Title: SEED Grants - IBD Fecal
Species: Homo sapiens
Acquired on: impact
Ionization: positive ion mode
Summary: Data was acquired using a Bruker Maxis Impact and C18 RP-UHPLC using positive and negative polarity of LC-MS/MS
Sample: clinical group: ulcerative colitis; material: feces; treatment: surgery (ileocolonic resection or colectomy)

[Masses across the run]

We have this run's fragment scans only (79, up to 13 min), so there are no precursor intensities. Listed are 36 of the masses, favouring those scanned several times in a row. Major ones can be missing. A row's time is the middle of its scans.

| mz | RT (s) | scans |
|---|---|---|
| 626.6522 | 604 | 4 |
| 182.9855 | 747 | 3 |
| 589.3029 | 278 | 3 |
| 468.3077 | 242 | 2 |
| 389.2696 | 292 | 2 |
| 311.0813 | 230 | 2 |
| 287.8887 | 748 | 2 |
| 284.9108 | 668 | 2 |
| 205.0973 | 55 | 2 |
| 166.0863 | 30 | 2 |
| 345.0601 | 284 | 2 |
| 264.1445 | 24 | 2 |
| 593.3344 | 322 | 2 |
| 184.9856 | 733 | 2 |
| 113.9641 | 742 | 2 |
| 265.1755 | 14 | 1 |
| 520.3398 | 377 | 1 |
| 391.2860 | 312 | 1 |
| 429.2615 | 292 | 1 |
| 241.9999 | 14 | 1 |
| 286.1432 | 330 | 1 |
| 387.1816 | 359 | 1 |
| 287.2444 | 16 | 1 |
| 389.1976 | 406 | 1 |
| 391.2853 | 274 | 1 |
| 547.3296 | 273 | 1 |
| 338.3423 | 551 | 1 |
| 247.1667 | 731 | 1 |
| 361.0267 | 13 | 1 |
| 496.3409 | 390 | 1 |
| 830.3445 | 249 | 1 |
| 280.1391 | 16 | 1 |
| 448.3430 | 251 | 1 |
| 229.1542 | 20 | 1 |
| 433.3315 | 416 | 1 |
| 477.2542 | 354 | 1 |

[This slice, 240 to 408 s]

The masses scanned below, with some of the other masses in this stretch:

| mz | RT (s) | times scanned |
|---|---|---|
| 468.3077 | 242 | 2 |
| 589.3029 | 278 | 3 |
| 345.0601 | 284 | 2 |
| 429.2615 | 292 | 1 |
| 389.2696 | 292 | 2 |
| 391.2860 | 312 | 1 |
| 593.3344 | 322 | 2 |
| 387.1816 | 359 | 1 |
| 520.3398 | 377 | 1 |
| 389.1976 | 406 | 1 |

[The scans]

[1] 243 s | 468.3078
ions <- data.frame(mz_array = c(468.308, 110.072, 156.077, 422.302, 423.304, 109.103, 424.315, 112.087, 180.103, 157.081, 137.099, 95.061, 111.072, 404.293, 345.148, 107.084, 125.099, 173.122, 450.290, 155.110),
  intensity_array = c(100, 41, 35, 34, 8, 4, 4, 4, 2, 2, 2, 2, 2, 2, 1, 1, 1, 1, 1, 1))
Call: C24H42N3O6+; most likely C24H41N3O6 as [M+H]+. No structure assigned. Class: Carboxylic acids and derivatives.
Assigned peaks: 468.308 precursor; 422.302 C23H40N3O4+ loss of CH2O2; 404.293 C23H38N3O3+ loss of CH2O2 + H2O; 180.103 C10H14NO2+; 156.077 C6H10N3O2+; 112.087 C5H10N3+; 110.072 C5H8N3+; 95.061 C5H7N2+

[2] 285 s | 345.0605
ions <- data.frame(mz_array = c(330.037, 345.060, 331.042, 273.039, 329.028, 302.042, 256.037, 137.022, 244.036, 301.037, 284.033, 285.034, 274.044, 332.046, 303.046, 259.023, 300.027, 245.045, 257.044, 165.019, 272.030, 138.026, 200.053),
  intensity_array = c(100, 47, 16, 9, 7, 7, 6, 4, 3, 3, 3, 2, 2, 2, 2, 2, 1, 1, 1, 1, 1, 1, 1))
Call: C17H13O8+; most likely C17H12O8 as [M+H]+. No structure assigned. Class: Flavonoids.
Assigned peaks: 345.060 precursor; 330.037 C16H10O8+•; 273.039 C14H9O6+ loss of C3H4O2

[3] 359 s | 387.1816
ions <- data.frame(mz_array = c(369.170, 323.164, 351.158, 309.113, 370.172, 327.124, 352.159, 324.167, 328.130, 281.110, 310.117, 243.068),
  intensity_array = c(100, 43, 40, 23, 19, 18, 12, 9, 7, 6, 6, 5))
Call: Tentative composition C22H27O6+.
Assigned peaks: 369.170 C22H25O5+ loss of H2O; 351.158 C22H23O4+ loss of 2 H2O; 327.124 C19H19O5+ loss of C3H8O; 323.164 C21H23O3+ loss of CH2O2 + H2O; 309.113 C19H17O4+

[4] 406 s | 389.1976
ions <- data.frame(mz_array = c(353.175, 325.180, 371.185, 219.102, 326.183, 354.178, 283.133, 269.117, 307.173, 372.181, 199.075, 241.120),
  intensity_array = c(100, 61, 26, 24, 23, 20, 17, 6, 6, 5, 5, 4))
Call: C22H29O6+; most likely C22H28O6 as [M+H]+. No structure assigned.
Assigned peaks: 371.185 C22H27O5+ loss of H2O; 353.175 C22H25O4+ loss of 2 H2O; 325.180 C21H25O3+ loss of CH2O2 + H2O; 283.133 C18H19O3+ loss of C4H10O3; 269.117 C17H17O3+ loss of C5H12O3; 219.102 C13H15O3+ loss of C9H14O3; 199.075 C13H11O2+ loss of C9H18O4
Possible structures for C22H28O6 [M+H]+ (probability): 0.07 C=C(C)C1CCC(C)=CC1c1c(O)cc(CCCCC(=O)O)c(C(=O)O)c1O; 0.04 CCCCCc1cc2c(c(O)c1C(=O)O)C1C=C(C(=O)O)CCC1C(C)(C)O2 (in silico); 0.03 C=C(C)C1CCC(C(=O)O)=CC1c1c(O)cc(CCCCC)c(C(=O)O)c1O (in silico); 0.86 other

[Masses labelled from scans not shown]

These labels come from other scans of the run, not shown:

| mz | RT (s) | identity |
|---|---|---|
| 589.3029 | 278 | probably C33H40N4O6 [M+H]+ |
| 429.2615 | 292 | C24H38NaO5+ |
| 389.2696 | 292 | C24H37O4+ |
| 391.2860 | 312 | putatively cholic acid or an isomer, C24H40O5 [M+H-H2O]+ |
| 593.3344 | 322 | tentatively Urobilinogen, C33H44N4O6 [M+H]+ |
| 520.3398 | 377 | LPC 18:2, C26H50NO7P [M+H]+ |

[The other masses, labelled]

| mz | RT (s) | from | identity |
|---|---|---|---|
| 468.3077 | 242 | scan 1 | probably C24H41N3O6 [M+H]+ |
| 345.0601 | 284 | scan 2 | probably C17H12O8 [M+H]+ |
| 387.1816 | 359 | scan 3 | tentatively C22H27O6+ |
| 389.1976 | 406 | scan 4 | probably C22H28O6 [M+H]+ |